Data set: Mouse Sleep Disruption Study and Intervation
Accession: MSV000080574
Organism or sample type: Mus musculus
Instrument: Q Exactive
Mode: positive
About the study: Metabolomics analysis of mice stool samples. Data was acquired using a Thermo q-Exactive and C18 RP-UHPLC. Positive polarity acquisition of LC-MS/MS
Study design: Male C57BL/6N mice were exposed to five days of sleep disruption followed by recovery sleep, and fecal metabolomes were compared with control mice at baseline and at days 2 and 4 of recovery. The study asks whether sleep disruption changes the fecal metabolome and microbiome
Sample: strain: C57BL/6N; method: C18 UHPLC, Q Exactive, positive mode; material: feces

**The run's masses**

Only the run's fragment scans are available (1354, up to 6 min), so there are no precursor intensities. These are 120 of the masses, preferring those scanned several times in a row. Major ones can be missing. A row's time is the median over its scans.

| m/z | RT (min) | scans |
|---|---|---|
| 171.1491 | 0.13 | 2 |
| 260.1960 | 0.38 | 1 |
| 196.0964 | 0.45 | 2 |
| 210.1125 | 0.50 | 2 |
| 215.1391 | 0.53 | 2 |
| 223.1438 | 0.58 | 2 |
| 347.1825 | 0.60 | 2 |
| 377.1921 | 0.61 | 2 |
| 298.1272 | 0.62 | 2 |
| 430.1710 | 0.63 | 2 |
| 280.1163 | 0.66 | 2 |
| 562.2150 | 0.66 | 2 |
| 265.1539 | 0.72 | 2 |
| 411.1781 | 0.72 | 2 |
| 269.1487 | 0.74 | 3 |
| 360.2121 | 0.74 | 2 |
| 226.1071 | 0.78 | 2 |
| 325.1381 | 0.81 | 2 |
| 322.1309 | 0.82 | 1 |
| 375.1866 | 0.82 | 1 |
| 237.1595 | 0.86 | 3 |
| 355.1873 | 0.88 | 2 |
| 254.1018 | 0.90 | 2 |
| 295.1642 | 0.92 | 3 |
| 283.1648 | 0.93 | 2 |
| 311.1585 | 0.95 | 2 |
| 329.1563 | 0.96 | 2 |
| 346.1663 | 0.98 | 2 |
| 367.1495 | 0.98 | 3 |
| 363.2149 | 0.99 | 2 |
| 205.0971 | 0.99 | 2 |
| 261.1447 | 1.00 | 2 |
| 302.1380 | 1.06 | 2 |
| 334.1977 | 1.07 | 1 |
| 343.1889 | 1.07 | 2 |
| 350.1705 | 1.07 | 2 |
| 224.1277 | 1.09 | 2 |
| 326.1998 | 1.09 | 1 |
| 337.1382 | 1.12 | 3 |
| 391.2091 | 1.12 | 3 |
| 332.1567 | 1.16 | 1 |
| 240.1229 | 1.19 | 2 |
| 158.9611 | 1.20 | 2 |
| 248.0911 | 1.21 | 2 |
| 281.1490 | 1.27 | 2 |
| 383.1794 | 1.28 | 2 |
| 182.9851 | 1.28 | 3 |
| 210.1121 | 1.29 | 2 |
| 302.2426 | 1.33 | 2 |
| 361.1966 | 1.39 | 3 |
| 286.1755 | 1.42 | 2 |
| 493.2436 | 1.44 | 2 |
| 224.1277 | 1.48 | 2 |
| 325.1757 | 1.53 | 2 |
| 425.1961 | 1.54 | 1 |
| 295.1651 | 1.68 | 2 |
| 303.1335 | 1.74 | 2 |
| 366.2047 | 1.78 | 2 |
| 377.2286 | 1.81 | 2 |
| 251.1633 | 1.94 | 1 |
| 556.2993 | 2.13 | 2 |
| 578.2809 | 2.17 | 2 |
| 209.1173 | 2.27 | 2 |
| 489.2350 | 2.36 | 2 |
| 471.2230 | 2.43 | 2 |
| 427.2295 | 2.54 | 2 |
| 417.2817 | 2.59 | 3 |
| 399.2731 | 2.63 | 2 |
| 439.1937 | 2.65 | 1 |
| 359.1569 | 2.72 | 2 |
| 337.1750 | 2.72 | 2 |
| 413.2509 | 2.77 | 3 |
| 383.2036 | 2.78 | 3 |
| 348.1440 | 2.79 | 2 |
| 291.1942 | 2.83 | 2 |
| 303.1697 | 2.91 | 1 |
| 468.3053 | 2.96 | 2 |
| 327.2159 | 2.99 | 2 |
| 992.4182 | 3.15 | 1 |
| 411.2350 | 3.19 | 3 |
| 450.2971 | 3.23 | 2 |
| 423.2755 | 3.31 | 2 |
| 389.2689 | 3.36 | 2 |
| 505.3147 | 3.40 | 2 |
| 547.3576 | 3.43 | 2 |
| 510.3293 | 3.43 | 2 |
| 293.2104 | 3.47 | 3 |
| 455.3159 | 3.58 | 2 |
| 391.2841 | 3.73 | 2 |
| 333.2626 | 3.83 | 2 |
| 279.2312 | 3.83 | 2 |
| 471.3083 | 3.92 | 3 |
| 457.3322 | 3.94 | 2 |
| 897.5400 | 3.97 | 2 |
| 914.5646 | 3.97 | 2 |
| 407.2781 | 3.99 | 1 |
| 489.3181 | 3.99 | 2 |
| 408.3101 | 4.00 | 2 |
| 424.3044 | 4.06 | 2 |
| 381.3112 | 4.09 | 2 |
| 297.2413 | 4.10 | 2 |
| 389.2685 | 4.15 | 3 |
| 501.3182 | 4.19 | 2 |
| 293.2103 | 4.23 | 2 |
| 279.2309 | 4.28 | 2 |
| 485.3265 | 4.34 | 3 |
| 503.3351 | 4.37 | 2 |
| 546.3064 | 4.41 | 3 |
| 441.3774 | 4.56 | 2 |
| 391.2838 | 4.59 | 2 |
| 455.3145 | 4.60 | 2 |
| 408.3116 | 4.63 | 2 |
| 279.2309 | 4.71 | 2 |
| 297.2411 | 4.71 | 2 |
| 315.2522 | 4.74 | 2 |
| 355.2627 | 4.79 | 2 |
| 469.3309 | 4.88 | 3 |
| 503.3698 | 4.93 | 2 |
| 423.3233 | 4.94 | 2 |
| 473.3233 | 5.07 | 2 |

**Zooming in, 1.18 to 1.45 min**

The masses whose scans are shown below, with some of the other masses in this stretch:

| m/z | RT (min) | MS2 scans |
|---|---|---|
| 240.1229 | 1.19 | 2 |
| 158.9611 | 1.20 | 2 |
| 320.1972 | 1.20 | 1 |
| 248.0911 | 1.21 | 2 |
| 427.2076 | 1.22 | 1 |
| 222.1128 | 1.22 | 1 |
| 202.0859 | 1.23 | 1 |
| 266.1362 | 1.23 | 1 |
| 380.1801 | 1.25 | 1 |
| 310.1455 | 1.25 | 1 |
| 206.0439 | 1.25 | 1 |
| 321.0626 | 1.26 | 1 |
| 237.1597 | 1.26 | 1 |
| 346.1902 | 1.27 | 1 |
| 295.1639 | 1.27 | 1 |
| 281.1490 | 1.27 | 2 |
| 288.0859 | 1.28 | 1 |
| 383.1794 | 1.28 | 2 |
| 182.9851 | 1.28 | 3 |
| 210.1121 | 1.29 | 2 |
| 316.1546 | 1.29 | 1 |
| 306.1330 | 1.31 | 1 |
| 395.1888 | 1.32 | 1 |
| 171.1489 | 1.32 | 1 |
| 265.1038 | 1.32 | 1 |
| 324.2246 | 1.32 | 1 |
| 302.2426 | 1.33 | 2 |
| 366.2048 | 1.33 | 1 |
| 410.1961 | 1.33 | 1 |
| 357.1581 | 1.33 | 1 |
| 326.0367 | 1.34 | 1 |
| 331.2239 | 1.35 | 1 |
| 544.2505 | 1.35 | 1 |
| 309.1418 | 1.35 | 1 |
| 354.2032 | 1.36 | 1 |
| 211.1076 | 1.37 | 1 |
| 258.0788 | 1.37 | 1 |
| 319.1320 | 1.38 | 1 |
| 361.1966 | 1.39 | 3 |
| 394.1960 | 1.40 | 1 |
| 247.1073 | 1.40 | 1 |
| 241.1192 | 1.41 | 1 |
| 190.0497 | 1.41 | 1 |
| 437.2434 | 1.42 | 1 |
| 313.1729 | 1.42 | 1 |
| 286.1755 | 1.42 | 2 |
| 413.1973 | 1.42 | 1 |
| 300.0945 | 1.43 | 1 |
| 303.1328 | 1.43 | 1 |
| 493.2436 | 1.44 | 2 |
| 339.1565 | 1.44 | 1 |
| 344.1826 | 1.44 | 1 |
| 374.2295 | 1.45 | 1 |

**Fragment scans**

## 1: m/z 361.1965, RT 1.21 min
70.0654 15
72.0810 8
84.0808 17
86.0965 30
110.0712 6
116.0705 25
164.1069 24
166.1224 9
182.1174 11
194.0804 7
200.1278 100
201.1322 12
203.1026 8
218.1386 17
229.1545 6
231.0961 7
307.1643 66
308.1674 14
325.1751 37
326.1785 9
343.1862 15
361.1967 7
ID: Likely formula C16H28N2O7 ([M+H]+, ion C16H29N2O7+). Estimated probability 0.78.
Annotated peaks: 361.1967 C16H29N2O7+ (precursor) | 343.1862 C16H27N2O6+ (loss of H2O) | 325.1751 C16H25N2O5+ (loss of 2 H2O) | 307.1643 C16H23N2O4+ (loss of 3 H2O) | 231.0961 C9H15N2O5+ | 229.1545 C11H21N2O3+ | 218.1386 C10H20NO4+ | 203.1026 C8H15N2O4+ | 200.1278 C10H18NO3+ | 194.0804 C10H12NO3+ | 182.1174 C10H16NO2+ | 166.1224 C10H16NO+ | 164.1069 C10H14NO+ | 116.0705 C5H10NO2+ | 86.0965 C5H12N+ | 84.0808 C5H10N+ | 72.0810 C4H10N+ | 70.0654 C4H8N+

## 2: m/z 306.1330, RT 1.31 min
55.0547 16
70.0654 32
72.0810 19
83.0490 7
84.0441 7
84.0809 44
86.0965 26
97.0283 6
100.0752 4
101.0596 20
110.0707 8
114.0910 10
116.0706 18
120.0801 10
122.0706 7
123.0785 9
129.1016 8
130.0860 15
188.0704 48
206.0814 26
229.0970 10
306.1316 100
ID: Low-mass fragments fit 122.0706 C6H8N3+, 120.0801 C8H10N+, 116.0706 C5H10NO2+, 110.0707 C5H8N3+, 86.0965 C5H12N+, 84.0809 C5H10N+, 84.0441 C4H6NO+, 72.0810 C4H10N+, 70.0654 C4H8N+, 55.0547 C4H7+.

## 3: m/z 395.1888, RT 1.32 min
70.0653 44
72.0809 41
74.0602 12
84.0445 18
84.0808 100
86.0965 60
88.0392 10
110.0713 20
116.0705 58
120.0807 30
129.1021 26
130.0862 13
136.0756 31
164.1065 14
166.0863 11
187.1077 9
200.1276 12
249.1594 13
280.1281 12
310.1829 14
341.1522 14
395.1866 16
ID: Low-mass fragments fit 120.0807 C8H10N+, 116.0705 C5H10NO2+, 88.0392 C3H6NO2+, 86.0965 C5H12N+, 84.0808 C5H10N+, 84.0445 C4H6NO+, 74.0602 C3H8NO+, 72.0809 C4H10N+, 70.0653 C4H8N+.

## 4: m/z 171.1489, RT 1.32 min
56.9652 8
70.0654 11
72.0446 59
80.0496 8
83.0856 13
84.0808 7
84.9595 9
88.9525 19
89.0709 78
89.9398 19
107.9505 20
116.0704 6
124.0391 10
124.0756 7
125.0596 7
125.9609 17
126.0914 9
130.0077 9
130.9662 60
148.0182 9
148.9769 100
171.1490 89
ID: Likely formula C9H18N2O ([M+H]+, ion C9H19N2O+).

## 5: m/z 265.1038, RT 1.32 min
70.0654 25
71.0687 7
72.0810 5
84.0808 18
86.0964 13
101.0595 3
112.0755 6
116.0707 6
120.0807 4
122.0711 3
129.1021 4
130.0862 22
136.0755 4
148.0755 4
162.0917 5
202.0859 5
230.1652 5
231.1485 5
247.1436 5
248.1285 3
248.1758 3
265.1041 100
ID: Low-mass fragments fit 116.0707 C5H10NO2+, 72.0810 C4H10N+, 70.0654 C4H8N+.

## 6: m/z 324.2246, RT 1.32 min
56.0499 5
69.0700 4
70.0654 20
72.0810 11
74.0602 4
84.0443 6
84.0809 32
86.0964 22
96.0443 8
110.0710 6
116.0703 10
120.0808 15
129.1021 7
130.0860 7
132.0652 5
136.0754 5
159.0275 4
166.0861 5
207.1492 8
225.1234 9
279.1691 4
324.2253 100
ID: Best ion formula, uncertain: C15H31N3NaO3+. Another ion of the same compound would help confirm this. Estimated probability 0.76.
Annotated peaks: 324.2253 C15H31N3NaO3+ (precursor) | 279.1691 C13H24N2NaO3+ (loss of C2H7N) | 207.1492 C12H19N2O+ | 166.0861 C9H12NO2+ | 136.0754 C8H10NO+ | 132.0652 C5H10NO3+ | 129.1021 C6H13N2O+ | 120.0808 C8H10N+ | 116.0703 C5H10NO2+ | 110.0710 C5H8N3+ | 96.0443 C5H6NO+ | 86.0964 C5H12N+ | 84.0809 C5H10N+ | 84.0443 C4H6NO+ | 74.0602 C3H8NO+ | 72.0810 C4H10N+ | 70.0654 C4H8N+ | 69.0700 C5H9+ | 56.0499 C3H6N+

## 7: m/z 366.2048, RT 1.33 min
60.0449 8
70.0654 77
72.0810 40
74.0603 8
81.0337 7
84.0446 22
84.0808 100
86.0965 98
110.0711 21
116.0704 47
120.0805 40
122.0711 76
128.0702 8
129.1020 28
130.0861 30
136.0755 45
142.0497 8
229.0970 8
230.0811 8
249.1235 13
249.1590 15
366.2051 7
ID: Low-mass fragments fit 142.0497 C6H8NO3+, 120.0805 C8H10N+, 116.0704 C5H10NO2+, 86.0965 C5H12N+, 84.0808 C5H10N+, 84.0446 C4H6NO+, 81.0337 C5H5O+, 74.0603 C3H8NO+, 72.0810 C4H10N+, 70.0654 C4H8N+, 60.0449 C2H6NO+. Tentative formulas, best first: C15H32N3O5S+, score 0.18.

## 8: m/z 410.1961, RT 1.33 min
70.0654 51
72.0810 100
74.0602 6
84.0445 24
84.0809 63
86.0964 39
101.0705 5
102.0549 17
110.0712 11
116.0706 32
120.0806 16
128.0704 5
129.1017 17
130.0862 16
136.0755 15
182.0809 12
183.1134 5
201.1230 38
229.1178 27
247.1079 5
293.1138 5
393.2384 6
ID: Low-mass fragments fit 120.0806 C8H10N+, 116.0706 C5H10NO2+, 102.0549 C4H8NO2+, 86.0964 C5H12N+, 84.0809 C5H10N+, 84.0445 C4H6NO+, 74.0602 C3H8NO+, 72.0810 C4H10N+, 70.0654 C4H8N+.

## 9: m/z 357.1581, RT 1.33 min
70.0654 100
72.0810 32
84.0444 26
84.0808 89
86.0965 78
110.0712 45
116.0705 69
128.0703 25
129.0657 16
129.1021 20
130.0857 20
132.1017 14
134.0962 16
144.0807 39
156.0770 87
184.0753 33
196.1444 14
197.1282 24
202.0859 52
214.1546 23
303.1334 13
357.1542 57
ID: Low-mass fragments fit 144.0807 C10H10N+, 134.0962 C9H12N+, 129.0657 C5H9N2O2+, 116.0705 C5H10NO2+, 86.0965 C5H12N+, 84.0808 C5H10N+, 84.0444 C4H6NO+, 72.0810 C4H10N+, 70.0654 C4H8N+. Tentative formulas, best first: C15H25N4O4S+, score 0.10.

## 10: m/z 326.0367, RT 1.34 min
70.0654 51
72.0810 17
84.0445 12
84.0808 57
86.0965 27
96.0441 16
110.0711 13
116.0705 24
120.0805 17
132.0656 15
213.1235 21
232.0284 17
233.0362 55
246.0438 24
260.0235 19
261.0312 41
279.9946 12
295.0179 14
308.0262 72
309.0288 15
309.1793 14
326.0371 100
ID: Best ion formula, uncertain: C11H12N5O3S2+. Estimated probability 0.56.
Annotated peaks: 326.0371 C11H12N5O3S2+ (precursor) | 308.0262 C11H10N5O2S2+ (loss of H2O) | 295.0179 C10H9N5O2S2+• | 279.9946 C9H6N5O2S2+ (loss of C2H6O) | 261.0312 C10H7N5O2S+• | 260.0235 C10H6N5O2S+ | 246.0438 C10H8N5OS+ (loss of CH4O2S) | 233.0362 C9H7N5OS+• | 232.0284 C9H6N5OS+ (loss of C2H6O2S) | 120.0805 C8H10N+ | 110.0711 C5H8N3+ | 96.0441 C5H6NO+ | 84.0445 C4H6NO+ | 70.0654 C4H8N+
Ranked candidates for C11H11N5O3S2 [M+H]+: 0.39 Urothion, CSc1c(C(O)CO)sc2nc3nc(N)[nH]c(=O)c3nc12 | 0.61 none of these

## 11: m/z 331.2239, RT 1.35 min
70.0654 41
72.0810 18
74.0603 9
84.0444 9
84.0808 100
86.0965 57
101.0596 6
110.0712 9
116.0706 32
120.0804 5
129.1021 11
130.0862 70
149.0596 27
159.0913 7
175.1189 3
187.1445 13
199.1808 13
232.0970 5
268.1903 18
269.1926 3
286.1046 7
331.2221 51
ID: Best ion formula, uncertain: C16H31N2O5+. Estimated probability 0.71.
Annotated peaks: 331.2221 C16H31N2O5+ (precursor) | 268.1903 C15H26NO3+ (loss of CH5NO2) | 199.1808 C11H23N2O+ | 187.1445 C9H19N2O2+ | 159.0913 C10H11N2+ | 149.0596 C9H9O2+ | 129.1021 C6H13N2O+ | 120.0804 C8H10N+ | 116.0706 C5H10NO2+ | 101.0596 C5H9O2+ | 86.0965 C5H12N+ | 84.0808 C5H10N+ | 84.0444 C4H6NO+ | 74.0603 C3H8NO+ | 72.0810 C4H10N+ | 70.0654 C4H8N+

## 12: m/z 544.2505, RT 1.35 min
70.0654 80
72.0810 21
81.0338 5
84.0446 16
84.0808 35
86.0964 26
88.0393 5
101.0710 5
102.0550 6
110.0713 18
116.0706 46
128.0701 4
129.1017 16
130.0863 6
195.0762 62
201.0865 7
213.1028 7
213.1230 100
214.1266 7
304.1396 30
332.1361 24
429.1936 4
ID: Best ion formula, uncertain: C25H34N7O7+. Estimated probability 0.69.
Annotated peaks: 332.1361 C15H18N5O4+ | 213.1230 C10H17N2O3+ | 213.1028 C13H13N2O+ | 201.0865 C8H13N2O4+ | 195.0762 C9H11N2O3+ | 129.1017 C6H13N2O+ | 128.0701 C6H10NO2+ | 116.0706 C5H10NO2+ | 110.0713 C5H8N3+ | 102.0550 C4H8NO2+ | 101.0710 C4H9N2O+ | 88.0393 C3H6NO2+ | 86.0964 C5H12N+ | 84.0808 C5H10N+ | 84.0446 C4H6NO+ | 81.0338 C5H5O+ | 72.0810 C4H10N+ | 70.0654 C4H8N+

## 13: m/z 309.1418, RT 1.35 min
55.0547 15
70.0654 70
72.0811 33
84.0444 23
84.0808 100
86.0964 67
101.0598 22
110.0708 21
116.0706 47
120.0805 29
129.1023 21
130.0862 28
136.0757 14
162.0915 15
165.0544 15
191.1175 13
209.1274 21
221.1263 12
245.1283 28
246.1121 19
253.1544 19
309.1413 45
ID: Low-mass fragments fit 120.0805 C8H10N+, 116.0706 C5H10NO2+, 110.0708 C5H8N3+, 101.0598 C5H9O2+, 86.0964 C5H12N+, 84.0808 C5H10N+, 84.0444 C4H6NO+, 72.0811 C4H10N+, 70.0654 C4H8N+, 55.0547 C4H7+.

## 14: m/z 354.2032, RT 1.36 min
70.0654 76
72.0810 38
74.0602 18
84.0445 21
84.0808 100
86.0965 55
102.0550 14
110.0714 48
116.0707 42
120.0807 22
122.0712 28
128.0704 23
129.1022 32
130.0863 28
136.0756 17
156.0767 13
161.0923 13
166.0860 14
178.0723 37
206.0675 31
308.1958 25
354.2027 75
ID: Best ion formula, uncertain: C17H28N3O5+. This scan alone may not settle the call. Estimated probability 0.52.
Annotated peaks: 354.2027 C17H28N3O5+ (precursor) | 308.1958 C16H26N3O3+ (loss of CH2O2) | 206.0675 C10H10N2O3+• | 166.0860 C9H12NO2+ | 161.0923 C6H13N2O3+ | 156.0767 C6H10N3O2+ | 136.0756 C8H10NO+ | 129.1022 C6H13N2O+ | 128.0704 C6H10NO2+ | 122.0712 C6H8N3+ | 120.0807 C8H10N+ | 116.0707 C5H10NO2+ | 110.0714 C5H8N3+ | 102.0550 C4H8NO2+ | 86.0965 C5H12N+ | 84.0808 C5H10N+ | 84.0445 C4H6NO+ | 74.0602 C3H8NO+ | 72.0810 C4H10N+ | 70.0654 C4H8N+

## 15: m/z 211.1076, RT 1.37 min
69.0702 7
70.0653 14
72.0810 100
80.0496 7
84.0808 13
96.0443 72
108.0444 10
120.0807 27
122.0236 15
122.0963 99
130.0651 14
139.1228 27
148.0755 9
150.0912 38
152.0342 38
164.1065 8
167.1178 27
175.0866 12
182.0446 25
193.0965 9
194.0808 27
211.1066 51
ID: Likely formula C10H14N2O3 ([M+H]+, ion C10H15N2O3+). Estimated probability 0.89.
Annotated peaks: 211.1066 C10H15N2O3+ (precursor) | 194.0808 C10H12NO3+ (loss of NH3) | 193.0965 C10H13N2O2+ (loss of H2O) | 175.0866 C10H11N2O+ (loss of 2 H2O) | 167.1178 C9H15N2O+ (loss of CO2) | 152.0342 C7H6NO3+ (loss of C3H9N) | 150.0912 C9H12NO+ (loss of CH3NO2) | 148.0755 C9H10NO+ (loss of CH5NO2) | 139.1228 C8H15N2+ (loss of C2O3) | 130.0651 C9H8N+ | 122.0963 C8H12N+ (loss of C2H3NO3) | 122.0236 C6H4NO2+ (loss of C4H11NO) | 120.0807 C8H10N+ (loss of C2H5NO3) | 108.0444 C6H6NO+ | 96.0443 C5H6NO+ | 84.0808 C5H10N+ | 80.0496 C5H6N+ | 72.0810 C4H10N+ | 70.0653 C4H8N+ | 69.0702 C5H9+
Ranked candidates for C10H14N2O3 [M+H]+: 0.12 NCCCCn1c(C=O)ccc1C(=O)O (in silico) | 0.88 none of these

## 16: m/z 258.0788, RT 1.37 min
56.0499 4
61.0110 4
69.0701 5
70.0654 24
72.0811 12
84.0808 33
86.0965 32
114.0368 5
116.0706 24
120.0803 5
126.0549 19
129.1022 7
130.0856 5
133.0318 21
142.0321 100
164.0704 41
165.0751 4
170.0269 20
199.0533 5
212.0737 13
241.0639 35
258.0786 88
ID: Likely formula C11H15NO4S ([M+H]+, ion C11H16NO4S+). Estimated probability 0.89. Likely class: Carboxylic acids and derivatives.
Annotated peaks: 258.0786 C11H16NO4S+ (precursor) | 212.0737 C10H14NO2S+ (loss of CH2O2) | 170.0269 C7H8NO2S+ (loss of C4H8O2) | 164.0704 C9H10NO2+ (loss of C2H6O2S) | 142.0321 C6H8NOS+ | 133.0318 C5H9O2S+ | 126.0549 C6H8NO2+ | 120.0803 C8H10N+ | 116.0706 C5H10NO2+ | 114.0368 C5H8NS+ | 86.0965 C5H12N+ | 84.0808 C5H10N+ | 72.0811 C4H10N+ | 70.0654 C4H8N+ | 69.0701 C5H9+ | 61.0110 C2H5S+ | 56.0499 C3H6N+

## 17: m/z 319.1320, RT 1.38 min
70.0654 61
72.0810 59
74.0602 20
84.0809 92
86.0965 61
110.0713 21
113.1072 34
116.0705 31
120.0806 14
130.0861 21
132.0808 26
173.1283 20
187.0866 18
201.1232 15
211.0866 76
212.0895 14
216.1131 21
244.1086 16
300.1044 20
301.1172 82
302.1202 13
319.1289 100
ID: Low-mass fragments fit 132.0808 C9H10N+, 120.0806 C8H10N+, 116.0705 C5H10NO2+, 113.1072 C6H13N2+, 86.0965 C5H12N+, 84.0809 C5H10N+, 74.0602 C3H8NO+, 72.0810 C4H10N+, 70.0654 C4H8N+.

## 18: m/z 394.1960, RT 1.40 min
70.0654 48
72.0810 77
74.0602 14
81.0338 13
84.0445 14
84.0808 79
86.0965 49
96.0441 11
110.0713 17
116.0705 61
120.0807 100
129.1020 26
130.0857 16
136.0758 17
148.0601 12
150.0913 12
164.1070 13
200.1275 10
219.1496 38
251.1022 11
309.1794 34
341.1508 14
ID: Tentatively Val-Phe-Glu, CC(C)C(N)C(=O)NC(Cc1ccccc1)C(=O)NC(CCC(=O)O)C(=O)O or a related isomer (C19H27N3O6, [M+H]+). Estimated probability 0.51.
Annotated peaks: 341.1508 C19H21N2O4+ (loss of 2 H2O + NH3) | 309.1794 C16H25N2O4+ (loss of C3H3NO2) | 251.1022 C12H15N2O4+ | 219.1496 C13H19N2O+ | 200.1275 C10H18NO3+ | 164.1070 C10H14NO+ | 150.0913 C9H12NO+ | 148.0601 C5H10NO4+ | 136.0758 C8H10NO+ | 129.1020 C6H13N2O+ | 120.0807 C8H10N+ | 116.0705 C5H10NO2+ | 110.0713 C5H8N3+ | 96.0441 C5H6NO+ | 86.0965 C5H12N+ | 84.0808 C5H10N+ | 84.0445 C4H6NO+ | 81.0338 C5H5O+ | 74.0602 C3H8NO+ | 72.0810 C4H10N+ | 70.0654 C4H8N+

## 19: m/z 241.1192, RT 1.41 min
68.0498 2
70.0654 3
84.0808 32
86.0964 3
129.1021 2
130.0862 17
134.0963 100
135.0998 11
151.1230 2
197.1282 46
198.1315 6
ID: Likely formula C11H16N2O4 ([M+H]+, ion C11H17N2O4+). Estimated probability 0.91. Likely class: Carboxylic acids and derivatives.
Annotated peaks: 197.1282 C10H17N2O2+ (loss of CO2) | 134.0963 C9H12N+ | 84.0808 C5H10N+
Ranked candidates for C11H16N2O4 [M+H]+: 0.12 NC(CCCCn1cccc1C(=O)O)C(=O)O (in silico) | 0.88 none of these

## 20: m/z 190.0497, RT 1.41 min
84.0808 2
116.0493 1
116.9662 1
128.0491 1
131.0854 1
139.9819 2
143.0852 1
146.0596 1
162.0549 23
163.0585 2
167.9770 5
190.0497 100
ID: Tentatively Kynurenic acid, O=C(O)c1cc(=O)c2ccccc2[nH]1 (C10H7NO3, [M+H]+). Estimated probability 0.60. Likely class: Quinolines and derivatives.
Annotated peaks: 190.0497 C10H8NO3+ (precursor) | 162.0549 C9H8NO2+ (loss of CO) | 116.0493 C8H6N+ (loss of C2H2O3)
Ranked candidates for C10H7NO3 [M+H]+: 0.60 Kynurenic acid, O=C(O)c1cc(=O)c2ccccc2[nH]1 | 0.40 none of these

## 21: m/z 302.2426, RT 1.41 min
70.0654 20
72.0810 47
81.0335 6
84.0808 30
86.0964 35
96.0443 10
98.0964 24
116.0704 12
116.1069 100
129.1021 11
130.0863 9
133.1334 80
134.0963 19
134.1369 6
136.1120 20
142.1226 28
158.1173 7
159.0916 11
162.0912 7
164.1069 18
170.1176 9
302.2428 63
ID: Likely formula C15H31N3O3 ([M+H]+, ion C15H32N3O3+). Estimated probability 0.81. Likely class: Carboxylic acids and derivatives.
Annotated peaks: 302.2428 C15H32N3O3+ (precursor) | 170.1176 C9H16NO2+ | 164.1069 C10H14NO+ | 162.0912 C10H12NO+ | 159.0916 C10H11N2+ | 158.1173 C8H16NO2+ | 142.1226 C8H16NO+ | 136.1120 C9H14N+ | 134.0963 C9H12N+ | 133.1334 C6H17N2O+ | 129.1021 C6H13N2O+ | 116.1069 C6H14NO+ | 116.0704 C5H10NO2+ | 98.0964 C6H12N+ | 96.0443 C5H6NO+ | 86.0964 C5H12N+ | 84.0808 C5H10N+ | 81.0335 C5H5O+ | 72.0810 C4H10N+ | 70.0654 C4H8N+

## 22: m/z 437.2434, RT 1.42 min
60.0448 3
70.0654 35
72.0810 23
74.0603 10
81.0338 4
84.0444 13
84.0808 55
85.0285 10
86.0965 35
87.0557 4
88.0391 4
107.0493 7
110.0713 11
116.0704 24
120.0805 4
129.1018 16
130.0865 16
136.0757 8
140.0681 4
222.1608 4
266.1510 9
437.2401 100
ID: Tentative formulas, best first: C26H33N2O4+, score 0.51. If right, neutral C26H32N2O4, [M+H]+. If C26H33N2O4+: assigned ions: 136.0757 C8H10NO+, 129.1018 C6H13N2O+, 120.0805 C8H10N+, 116.0704 C5H10NO2+, 107.0493 C7H7O+, 88.0391 C3H6NO2+, 87.0557 C3H7N2O+, 86.0965 C5H12N+, 85.0285 C4H5O2+, 84.0808 C5H10N+, 84.0444 C4H6NO+, 81.0338 C5H5O+, 74.0603 C3H8NO+, 72.0810 C4H10N+, 70.0654 C4H8N+, 60.0448 C2H6NO+.

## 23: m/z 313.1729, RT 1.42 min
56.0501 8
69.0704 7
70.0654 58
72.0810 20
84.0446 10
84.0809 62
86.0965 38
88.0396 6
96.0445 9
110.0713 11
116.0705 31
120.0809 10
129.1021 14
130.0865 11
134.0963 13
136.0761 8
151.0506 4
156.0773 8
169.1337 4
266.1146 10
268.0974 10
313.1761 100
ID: Low-mass fragments fit 169.1337 C9H17N2O+, 134.0963 C9H12N+, 120.0809 C8H10N+, 116.0705 C5H10NO2+, 96.0445 C5H6NO+, 88.0396 C3H6NO2+, 86.0965 C5H12N+, 84.0809 C5H10N+, 84.0446 C4H6NO+, 72.0810 C4H10N+, 70.0654 C4H8N+, 69.0704 C5H9+, 56.0501 C3H6N+.

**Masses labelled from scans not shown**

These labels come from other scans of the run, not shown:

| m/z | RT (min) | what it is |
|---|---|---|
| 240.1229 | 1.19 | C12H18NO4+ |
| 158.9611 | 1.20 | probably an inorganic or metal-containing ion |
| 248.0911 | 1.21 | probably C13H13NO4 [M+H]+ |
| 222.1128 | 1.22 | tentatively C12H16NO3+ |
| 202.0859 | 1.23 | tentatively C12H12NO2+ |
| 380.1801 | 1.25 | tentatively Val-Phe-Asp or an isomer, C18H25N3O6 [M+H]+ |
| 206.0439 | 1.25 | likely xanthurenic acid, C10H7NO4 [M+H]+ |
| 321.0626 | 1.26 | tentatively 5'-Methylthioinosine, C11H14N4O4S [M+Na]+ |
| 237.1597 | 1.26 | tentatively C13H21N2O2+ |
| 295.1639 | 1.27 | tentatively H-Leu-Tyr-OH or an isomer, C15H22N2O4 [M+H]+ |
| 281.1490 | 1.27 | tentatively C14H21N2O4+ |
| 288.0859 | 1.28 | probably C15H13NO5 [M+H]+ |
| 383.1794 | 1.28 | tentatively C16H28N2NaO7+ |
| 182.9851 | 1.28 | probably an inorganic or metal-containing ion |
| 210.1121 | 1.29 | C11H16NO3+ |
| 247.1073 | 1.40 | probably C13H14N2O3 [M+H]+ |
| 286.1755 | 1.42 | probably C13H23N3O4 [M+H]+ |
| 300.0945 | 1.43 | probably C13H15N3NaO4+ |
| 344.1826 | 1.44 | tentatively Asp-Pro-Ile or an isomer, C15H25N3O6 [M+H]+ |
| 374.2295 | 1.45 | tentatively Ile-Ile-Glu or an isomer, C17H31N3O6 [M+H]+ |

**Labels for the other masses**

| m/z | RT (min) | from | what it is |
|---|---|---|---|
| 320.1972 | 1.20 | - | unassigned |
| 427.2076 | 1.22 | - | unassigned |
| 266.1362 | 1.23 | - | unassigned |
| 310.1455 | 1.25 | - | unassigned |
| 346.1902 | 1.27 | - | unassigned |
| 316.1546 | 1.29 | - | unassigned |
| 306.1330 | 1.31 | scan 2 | unassigned |
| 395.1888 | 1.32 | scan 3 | unassigned |
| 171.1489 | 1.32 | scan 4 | probably C9H18N2O [M+H]+ |
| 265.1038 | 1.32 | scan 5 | unassigned |
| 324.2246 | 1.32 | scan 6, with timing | probably [M+Na]+ of the molecule that gives 302.2426 (C15H31N3O3) |
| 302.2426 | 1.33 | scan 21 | probably C15H31N3O3 [M+H]+ |
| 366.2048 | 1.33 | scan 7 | unassigned |
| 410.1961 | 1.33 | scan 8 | unassigned |
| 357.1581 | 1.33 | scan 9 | unassigned |
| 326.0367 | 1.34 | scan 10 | tentatively C11H12N5O3S2+ |
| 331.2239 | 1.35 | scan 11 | tentatively C16H31N2O5+ |
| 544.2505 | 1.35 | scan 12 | tentatively C25H34N7O7+ |
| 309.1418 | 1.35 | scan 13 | unassigned |
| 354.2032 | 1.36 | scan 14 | tentatively C17H28N3O5+ |
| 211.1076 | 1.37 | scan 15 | probably C10H14N2O3 [M+H]+ |
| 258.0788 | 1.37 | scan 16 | probably C11H15NO4S [M+H]+ |
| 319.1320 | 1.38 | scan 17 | unassigned |
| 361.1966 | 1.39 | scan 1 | probably C16H28N2O7 [M+H]+ |
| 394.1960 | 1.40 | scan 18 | tentatively Val-Phe-Glu or an isomer, C19H27N3O6 [M+H]+ |
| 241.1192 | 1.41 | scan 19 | probably C11H16N2O4 [M+H]+ |
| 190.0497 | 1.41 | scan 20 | tentatively Kynurenic acid, C10H7NO3 [M+H]+ |
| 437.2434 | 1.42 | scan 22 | unassigned |
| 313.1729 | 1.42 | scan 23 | unassigned |
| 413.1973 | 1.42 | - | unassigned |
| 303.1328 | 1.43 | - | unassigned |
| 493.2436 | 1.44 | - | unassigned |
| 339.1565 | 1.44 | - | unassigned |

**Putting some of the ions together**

- At 1.33 min, 2 masses probably come from one molecule, C15H31N3O3: 302.2426 [M+H]+ and 324.2246 [M+Na]+.